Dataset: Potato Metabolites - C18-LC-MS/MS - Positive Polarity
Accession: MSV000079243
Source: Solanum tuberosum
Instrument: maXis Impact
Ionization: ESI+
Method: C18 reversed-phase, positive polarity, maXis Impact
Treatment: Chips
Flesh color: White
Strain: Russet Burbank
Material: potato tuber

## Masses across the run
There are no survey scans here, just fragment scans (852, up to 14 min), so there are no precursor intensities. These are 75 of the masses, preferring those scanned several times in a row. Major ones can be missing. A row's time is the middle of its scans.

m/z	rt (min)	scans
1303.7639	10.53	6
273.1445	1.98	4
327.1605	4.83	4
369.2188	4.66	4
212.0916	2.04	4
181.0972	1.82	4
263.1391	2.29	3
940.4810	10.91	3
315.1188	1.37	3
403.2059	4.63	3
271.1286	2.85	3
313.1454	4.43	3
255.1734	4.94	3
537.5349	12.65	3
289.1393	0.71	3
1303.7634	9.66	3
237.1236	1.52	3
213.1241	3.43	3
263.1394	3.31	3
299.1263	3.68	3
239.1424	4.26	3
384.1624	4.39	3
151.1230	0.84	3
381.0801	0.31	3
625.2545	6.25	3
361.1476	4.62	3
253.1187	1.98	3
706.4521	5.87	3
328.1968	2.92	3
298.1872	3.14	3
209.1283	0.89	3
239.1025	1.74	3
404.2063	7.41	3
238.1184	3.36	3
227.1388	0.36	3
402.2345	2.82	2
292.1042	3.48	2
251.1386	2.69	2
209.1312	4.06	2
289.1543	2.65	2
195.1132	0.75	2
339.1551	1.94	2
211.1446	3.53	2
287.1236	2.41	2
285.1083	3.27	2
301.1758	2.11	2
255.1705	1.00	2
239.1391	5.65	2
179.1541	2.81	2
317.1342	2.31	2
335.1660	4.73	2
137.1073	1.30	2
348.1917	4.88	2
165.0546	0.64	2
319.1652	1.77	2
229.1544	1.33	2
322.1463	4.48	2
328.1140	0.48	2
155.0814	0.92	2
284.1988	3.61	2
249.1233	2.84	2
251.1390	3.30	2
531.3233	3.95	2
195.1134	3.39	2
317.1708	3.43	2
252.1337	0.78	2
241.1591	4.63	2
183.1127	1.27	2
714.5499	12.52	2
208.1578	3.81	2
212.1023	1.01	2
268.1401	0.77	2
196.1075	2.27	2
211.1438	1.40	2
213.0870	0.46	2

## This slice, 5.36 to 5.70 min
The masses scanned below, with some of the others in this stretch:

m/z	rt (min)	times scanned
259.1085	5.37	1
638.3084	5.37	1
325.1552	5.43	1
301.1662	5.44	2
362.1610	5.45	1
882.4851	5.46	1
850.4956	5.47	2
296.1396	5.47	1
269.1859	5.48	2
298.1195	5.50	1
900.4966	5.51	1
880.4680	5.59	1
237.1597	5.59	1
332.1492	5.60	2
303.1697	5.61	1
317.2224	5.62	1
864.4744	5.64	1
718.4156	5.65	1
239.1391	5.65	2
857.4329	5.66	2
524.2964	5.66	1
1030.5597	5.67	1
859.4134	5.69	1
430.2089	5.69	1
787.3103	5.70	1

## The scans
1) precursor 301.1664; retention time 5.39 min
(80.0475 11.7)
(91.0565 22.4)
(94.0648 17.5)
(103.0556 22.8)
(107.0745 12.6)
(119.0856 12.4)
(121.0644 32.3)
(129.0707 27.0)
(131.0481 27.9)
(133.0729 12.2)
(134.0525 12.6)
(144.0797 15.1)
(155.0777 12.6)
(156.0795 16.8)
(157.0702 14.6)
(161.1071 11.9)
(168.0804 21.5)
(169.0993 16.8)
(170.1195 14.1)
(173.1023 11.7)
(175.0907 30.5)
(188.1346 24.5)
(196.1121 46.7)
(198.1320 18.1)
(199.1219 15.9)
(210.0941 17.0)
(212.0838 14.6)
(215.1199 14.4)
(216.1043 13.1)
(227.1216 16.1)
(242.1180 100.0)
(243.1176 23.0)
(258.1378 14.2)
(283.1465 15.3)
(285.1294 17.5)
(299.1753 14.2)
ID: By mass alone: 173.1023 C6H13N4O2+, 161.1071 C10H13N2+, 129.0707 C10H9+, 119.0856 C9H11+, 94.0648 C6H8N+.

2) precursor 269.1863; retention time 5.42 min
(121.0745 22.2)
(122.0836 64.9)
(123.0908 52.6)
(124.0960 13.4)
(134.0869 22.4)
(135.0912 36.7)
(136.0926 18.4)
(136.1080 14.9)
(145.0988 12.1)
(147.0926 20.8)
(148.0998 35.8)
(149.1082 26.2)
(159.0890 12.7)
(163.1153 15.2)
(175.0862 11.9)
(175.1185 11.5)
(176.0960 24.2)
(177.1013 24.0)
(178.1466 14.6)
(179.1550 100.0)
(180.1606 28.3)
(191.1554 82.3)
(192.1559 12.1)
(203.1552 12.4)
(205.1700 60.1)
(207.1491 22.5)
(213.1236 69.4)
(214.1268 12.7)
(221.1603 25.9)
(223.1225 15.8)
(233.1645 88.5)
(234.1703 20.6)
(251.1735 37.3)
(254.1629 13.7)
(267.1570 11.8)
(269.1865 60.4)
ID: Ion C14H25N2O3+, likely [M+H]+ of C14H24N2O3; structure open. Estimated probability 0.96.
Peak formulas, by exact mass: 122.0836: C7H10N2+•; 123.0908: C7H11N2+; 148.0998: C9H12N2+•; 149.1082: C9H13N2+; 178.1466: C11H18N2+•; 179.1550: C11H19N2+ (loss of C3H6O3); 191.1554: C12H19N2+ (loss of C2H6O3); 203.1552: C13H19N2+; 205.1700: C13H21N2+ (loss of CH2O2 + H2O); 207.1491: C12H19N2O+ (loss of C2H6O2); 213.1236: C10H17N2O3+ (loss of C4H8); 233.1645: C14H21N2O+ (loss of 2 H2O); 251.1735: C14H23N2O2+ (loss of H2O); 254.1629: C13H22N2O3+•; 269.1865: C14H25N2O3+ precursor

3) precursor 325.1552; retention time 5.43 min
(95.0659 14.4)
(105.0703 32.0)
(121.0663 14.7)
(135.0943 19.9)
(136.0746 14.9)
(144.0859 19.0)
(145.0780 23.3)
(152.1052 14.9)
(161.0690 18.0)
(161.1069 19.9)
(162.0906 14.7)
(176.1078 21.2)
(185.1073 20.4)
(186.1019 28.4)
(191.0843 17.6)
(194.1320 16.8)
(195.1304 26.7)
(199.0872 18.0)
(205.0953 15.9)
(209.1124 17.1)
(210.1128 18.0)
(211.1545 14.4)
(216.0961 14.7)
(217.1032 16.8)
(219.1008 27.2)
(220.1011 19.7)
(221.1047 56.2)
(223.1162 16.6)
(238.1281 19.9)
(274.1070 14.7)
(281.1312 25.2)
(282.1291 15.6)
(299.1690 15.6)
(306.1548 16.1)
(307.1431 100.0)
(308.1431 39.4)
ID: Ion C19H21N2O3+, likely [M+H]+ of C19H20N2O3; structure open.

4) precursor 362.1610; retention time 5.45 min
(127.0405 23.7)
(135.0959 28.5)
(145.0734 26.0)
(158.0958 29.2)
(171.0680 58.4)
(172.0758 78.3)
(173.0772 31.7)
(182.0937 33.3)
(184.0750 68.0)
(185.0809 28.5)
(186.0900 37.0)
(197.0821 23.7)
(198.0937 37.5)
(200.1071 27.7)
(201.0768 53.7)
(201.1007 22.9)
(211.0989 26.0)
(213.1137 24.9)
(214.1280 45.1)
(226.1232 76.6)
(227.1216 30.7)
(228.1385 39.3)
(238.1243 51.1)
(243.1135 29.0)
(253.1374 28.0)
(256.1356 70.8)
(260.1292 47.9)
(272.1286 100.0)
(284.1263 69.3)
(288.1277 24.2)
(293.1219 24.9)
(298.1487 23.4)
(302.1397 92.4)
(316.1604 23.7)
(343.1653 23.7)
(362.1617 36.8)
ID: Neutral losses: C2H4O2 to 302.1397, C6H10O5 to 200.1071. By mass alone: 158.0958 C11H12N+.

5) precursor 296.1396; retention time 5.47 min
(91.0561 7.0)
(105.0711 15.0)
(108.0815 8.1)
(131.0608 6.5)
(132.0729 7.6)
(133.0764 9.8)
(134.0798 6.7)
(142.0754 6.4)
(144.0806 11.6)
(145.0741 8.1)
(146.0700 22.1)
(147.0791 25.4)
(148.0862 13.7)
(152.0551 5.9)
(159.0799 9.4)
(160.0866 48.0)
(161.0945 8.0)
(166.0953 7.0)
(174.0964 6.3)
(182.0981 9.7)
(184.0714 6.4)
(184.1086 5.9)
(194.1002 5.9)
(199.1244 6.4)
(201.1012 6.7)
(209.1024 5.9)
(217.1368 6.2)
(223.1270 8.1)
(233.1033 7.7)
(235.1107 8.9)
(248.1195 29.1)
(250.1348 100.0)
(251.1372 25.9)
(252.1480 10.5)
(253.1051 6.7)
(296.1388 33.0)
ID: Composition C17H18N3O2+; not identified further. Estimated probability 0.93.
Peak formulas, by exact mass: 108.0815: C7H10N+; 131.0608: C8H7N2+; 133.0764: C8H9N2+; 144.0806: C10H10N+; 146.0700: C8H8N3+; 148.0862: C8H10N3+; 159.0799: C11H11O+; 160.0866: C9H10N3+; 201.1012: C12H13N2O+ (loss of C5H5NO); 248.1195: C16H14N3+ (loss of CH4O2); 250.1348: C16H16N3+ (loss of CH2O2); 252.1480: C16H18N3+ (loss of CO2); 296.1388: C17H18N3O2+ precursor

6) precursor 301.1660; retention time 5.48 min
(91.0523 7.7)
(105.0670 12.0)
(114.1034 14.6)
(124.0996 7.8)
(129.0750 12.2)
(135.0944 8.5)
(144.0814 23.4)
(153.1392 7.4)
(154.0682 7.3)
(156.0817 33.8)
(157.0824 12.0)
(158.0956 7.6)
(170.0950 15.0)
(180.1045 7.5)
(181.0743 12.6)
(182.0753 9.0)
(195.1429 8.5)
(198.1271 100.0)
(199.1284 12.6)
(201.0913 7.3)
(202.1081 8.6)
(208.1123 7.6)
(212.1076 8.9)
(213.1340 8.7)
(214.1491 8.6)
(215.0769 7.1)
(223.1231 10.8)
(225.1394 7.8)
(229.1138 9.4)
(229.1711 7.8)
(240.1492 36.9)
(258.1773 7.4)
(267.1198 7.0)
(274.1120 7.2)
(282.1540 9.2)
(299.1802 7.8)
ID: By mass alone: 156.0817 C11H10N+, 153.1392 C9H17N2+, 144.0814 C10H10N+. Formula candidates: C16H21N4O2+, score 0.22.

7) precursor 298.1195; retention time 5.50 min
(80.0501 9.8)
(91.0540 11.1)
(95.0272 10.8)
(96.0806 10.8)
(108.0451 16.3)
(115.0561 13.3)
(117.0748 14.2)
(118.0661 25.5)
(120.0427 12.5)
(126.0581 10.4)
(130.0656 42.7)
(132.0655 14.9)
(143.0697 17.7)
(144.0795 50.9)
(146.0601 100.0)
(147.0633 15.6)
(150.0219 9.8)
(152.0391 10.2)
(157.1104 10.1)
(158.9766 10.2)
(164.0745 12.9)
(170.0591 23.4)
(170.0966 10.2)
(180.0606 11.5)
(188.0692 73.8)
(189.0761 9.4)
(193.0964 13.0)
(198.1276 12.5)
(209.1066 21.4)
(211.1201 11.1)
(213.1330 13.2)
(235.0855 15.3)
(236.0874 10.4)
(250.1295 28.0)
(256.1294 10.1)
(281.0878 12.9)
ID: By mass alone: 170.0966 C12H12N+, 132.0655 C5H10NO3+, 130.0656 C9H8N+, 118.0661 C8H8N+, 108.0451 C6H6NO+, 96.0806 C6H10N+, 91.0540 C7H7+, 80.0501 C5H6N+. Possible markers: 130.0656 (indole methylene). Formula candidates: C16H16N3O3+, score 0.29.

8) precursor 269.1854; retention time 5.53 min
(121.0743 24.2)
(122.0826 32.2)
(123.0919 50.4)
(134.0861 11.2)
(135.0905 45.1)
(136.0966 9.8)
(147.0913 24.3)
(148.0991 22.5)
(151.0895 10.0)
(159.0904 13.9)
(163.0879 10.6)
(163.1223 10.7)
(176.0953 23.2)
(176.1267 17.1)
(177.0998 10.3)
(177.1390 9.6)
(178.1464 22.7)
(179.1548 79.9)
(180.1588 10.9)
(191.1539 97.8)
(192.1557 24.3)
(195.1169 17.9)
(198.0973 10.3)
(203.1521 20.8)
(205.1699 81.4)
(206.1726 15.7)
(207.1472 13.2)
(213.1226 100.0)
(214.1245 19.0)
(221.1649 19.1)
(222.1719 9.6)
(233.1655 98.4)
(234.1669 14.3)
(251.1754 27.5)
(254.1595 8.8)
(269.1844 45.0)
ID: Ion C14H25N2O3+, likely [M+H]+ of C14H24N2O3; structure open. Estimated probability 0.98. Class: Diazines.
Peak formulas, by exact mass: 122.0826: C7H10N2+•; 123.0919: C7H11N2+; 148.0991: C9H12N2+•; 163.1223: C10H15N2+; 176.1267: C8H18NO3+ (loss of C6H7N); 177.1390: C11H17N2+ (loss of C3H8O3); 178.1464: C11H18N2+•; 179.1548: C11H19N2+ (loss of C3H6O3); 191.1539: C12H19N2+ (loss of C2H6O3); 205.1699: C13H21N2+ (loss of CH2O2 + H2O); 213.1226: C10H17N2O3+ (loss of C4H8); 221.1649: C13H21N2O+ (loss of CH4O2); 233.1655: C14H21N2O+ (loss of 2 H2O); 251.1754: C14H23N2O2+ (loss of H2O); 269.1844: C14H25N2O3+ precursor

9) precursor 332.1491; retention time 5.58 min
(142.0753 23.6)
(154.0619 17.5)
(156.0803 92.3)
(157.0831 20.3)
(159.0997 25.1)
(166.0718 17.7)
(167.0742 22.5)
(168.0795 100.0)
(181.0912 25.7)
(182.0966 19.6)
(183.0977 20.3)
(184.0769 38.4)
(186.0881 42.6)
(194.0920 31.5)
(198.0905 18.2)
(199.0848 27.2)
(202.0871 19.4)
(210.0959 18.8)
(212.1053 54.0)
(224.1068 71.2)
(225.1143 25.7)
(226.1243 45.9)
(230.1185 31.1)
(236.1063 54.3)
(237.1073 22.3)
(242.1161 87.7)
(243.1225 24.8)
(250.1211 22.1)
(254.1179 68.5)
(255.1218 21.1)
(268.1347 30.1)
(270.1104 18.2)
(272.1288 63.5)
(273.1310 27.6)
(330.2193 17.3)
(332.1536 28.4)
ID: Neutral losses: C2H4O2 to 272.1288, CH2O2 + H2O to 268.1347. By mass alone: 156.0803 C11H10N+.

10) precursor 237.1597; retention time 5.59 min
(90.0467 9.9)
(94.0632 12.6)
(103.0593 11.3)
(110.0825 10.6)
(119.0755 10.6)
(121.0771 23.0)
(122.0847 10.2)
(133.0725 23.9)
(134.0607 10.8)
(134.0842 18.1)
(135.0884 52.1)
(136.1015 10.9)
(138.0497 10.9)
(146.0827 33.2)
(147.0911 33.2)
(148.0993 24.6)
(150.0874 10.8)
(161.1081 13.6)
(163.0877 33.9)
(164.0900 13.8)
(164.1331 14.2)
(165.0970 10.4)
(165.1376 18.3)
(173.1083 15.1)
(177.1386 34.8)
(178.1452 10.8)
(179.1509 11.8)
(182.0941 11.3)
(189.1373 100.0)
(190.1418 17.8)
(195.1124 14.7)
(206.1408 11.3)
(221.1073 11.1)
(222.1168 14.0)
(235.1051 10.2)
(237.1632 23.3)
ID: Tentative composition C13H21N2O2+. Estimated probability 0.54.
Peak formulas, by exact mass: 121.0771: C7H9N2+; 122.0847: C7H10N2+•; 134.0607: C8H8NO+; 134.0842: C8H10N2+•; 146.0827: C9H10N2+•; 148.0993: C9H12N2+•; 161.1081: C10H13N2+ (loss of C3H8O2); 163.0877: C9H11N2O+ (loss of C4H10O); 165.1376: C10H17N2+ (loss of C3H4O2); 173.1083: C11H13N2+; 177.1386: C11H17N2+ (loss of C2H4O2); 178.1452: C11H18N2+•; 189.1373: C12H17N2+ (loss of CH4O2); 195.1124: C10H15N2O2+ (loss of C3H6); 206.1408: C12H18N2O+•

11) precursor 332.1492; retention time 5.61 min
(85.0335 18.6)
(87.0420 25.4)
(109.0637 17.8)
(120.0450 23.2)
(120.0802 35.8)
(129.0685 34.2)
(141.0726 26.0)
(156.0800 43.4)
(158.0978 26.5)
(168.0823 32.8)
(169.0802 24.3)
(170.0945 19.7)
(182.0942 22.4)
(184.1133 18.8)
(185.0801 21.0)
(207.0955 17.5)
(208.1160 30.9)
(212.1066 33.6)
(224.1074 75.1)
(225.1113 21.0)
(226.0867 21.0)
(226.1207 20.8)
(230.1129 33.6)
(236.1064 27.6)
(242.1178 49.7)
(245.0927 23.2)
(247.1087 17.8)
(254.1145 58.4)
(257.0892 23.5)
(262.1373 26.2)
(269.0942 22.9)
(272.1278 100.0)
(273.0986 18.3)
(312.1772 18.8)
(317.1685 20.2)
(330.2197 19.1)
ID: Ion C18H22NO5+, likely [M+H]+ of C18H21NO5; structure open. Estimated probability 0.83.
Possible structures for C18H21NO5 [M+H]+ (probability): COC1C=CC2=CC(=O)N3CCC4=C(CC5(OCCO5)OC4)C23C1, p=0.06; CC(=O)OC1CCC2N3CCC2(c2cc4c(cc2C3)OCO4)C1O, p=0.05; COC(=O)C1(CC2CO2)c2ccccc2N2C(=O)CCC(C)(O)C21, p=0.03; not listed, p=0.86
Peak formulas, by exact mass: 109.0637: C7H9O+; 120.0450: C7H6NO+; 120.0802: C8H10N+; 129.0685: C10H9+; 156.0800: C11H10N+; 182.0942: C10H14O3+•; 184.1133: C13H14N+; 185.0801: C9H13O4+; 212.1066: C14H14NO+; 224.1074: C15H14NO+; 226.0867: C14H12NO2+; 226.1207: C12H18O4+•; 236.1064: C16H14NO+; 242.1178: C15H16NO2+ (loss of C3H6O3); 254.1145: C13H18O5+•; 272.1278: C16H18NO3+ (loss of C2H4O2); 273.0986: C15H15NO4+•

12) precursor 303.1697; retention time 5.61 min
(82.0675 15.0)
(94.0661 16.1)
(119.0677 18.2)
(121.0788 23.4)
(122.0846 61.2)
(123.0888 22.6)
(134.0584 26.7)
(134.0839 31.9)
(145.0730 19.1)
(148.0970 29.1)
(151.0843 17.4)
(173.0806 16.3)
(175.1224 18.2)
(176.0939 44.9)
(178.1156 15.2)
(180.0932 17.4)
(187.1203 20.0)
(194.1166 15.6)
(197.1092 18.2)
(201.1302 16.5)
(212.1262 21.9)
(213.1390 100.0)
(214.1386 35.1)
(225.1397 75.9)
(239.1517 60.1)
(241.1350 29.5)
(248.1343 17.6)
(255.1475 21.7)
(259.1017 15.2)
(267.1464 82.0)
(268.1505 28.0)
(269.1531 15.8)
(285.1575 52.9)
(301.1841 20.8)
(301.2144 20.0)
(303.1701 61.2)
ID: Tentative composition C17H23N2O3+. Estimated probability 0.57.
Peak formulas, by exact mass: 94.0661: C6H8N+; 122.0846: C7H10N2+•; 134.0839: C8H10N2+•; 148.0970: C6H14NO3+; 175.1224: C11H15N2+; 176.0939: C10H12N2O+•; 180.0932: C14H12+•; 194.1166: C11H16NO2+; 213.1390: C14H17N2+ (loss of C3H6O3); 225.1397: C15H17N2+ (loss of C2H6O3); 239.1517: C13H21NO3+•; 241.1350: C15H17N2O+ (loss of C2H6O2); 255.1475: C16H19N2O+ (loss of CH4O2); 285.1575: C17H21N2O2+ (loss of H2O); 303.1701: C17H23N2O3+ precursor

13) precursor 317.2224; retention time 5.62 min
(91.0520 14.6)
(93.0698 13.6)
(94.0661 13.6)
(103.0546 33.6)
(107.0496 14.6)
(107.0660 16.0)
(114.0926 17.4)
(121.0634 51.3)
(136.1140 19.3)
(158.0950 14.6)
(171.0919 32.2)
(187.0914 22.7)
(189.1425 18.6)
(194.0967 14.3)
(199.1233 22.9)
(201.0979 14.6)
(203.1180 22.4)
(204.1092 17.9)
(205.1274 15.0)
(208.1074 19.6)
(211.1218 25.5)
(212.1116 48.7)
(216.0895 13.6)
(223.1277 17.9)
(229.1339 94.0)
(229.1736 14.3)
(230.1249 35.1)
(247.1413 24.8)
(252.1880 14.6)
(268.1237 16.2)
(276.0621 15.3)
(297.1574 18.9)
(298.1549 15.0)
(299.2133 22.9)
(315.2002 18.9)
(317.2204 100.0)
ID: Tentative composition C19H29N2O2+.

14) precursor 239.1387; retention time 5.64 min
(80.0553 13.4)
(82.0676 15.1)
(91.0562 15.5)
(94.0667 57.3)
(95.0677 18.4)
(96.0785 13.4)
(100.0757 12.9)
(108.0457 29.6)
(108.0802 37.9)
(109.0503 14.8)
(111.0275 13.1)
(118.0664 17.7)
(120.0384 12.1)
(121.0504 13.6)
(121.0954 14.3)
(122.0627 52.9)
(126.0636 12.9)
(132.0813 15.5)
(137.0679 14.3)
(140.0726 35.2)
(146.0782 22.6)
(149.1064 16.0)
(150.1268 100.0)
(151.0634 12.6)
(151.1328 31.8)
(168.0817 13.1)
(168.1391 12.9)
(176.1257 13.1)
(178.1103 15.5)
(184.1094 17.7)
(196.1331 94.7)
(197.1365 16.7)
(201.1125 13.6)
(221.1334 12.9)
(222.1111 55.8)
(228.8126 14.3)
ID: Ion C12H19N2O3+, likely [M+H]+ of C12H18N2O3; structure open.

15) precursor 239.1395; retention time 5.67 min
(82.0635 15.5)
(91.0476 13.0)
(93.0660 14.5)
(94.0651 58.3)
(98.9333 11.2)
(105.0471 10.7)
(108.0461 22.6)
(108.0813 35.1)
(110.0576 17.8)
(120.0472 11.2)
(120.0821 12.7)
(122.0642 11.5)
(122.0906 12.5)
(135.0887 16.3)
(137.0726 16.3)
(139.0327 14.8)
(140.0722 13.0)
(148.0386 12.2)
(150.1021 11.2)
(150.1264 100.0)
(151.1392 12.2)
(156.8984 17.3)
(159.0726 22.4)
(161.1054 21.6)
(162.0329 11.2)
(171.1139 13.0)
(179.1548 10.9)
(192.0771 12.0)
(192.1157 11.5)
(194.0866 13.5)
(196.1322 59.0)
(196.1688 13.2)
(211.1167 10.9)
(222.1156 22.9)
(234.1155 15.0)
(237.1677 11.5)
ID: Tentative composition C12H19N2O3+.

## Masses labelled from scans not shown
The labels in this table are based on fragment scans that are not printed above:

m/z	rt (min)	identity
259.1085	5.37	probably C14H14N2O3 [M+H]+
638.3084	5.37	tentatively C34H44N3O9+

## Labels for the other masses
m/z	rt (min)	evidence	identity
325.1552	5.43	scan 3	probably C19H20N2O3 [M+H]+
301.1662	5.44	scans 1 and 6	unknown
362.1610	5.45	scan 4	unknown
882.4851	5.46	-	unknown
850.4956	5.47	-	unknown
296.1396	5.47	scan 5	C17H18N3O2+
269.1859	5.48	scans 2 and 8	probably C14H24N2O3 [M+H]+
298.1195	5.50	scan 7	unknown
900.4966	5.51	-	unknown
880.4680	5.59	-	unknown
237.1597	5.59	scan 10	tentatively C13H21N2O2+
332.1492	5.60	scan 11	probably C18H21NO5 [M+H]+
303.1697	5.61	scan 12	tentatively C17H23N2O3+
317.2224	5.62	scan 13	tentatively C19H29N2O2+
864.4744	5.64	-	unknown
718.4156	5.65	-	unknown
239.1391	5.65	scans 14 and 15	probably C12H18N2O3 [M+H]+
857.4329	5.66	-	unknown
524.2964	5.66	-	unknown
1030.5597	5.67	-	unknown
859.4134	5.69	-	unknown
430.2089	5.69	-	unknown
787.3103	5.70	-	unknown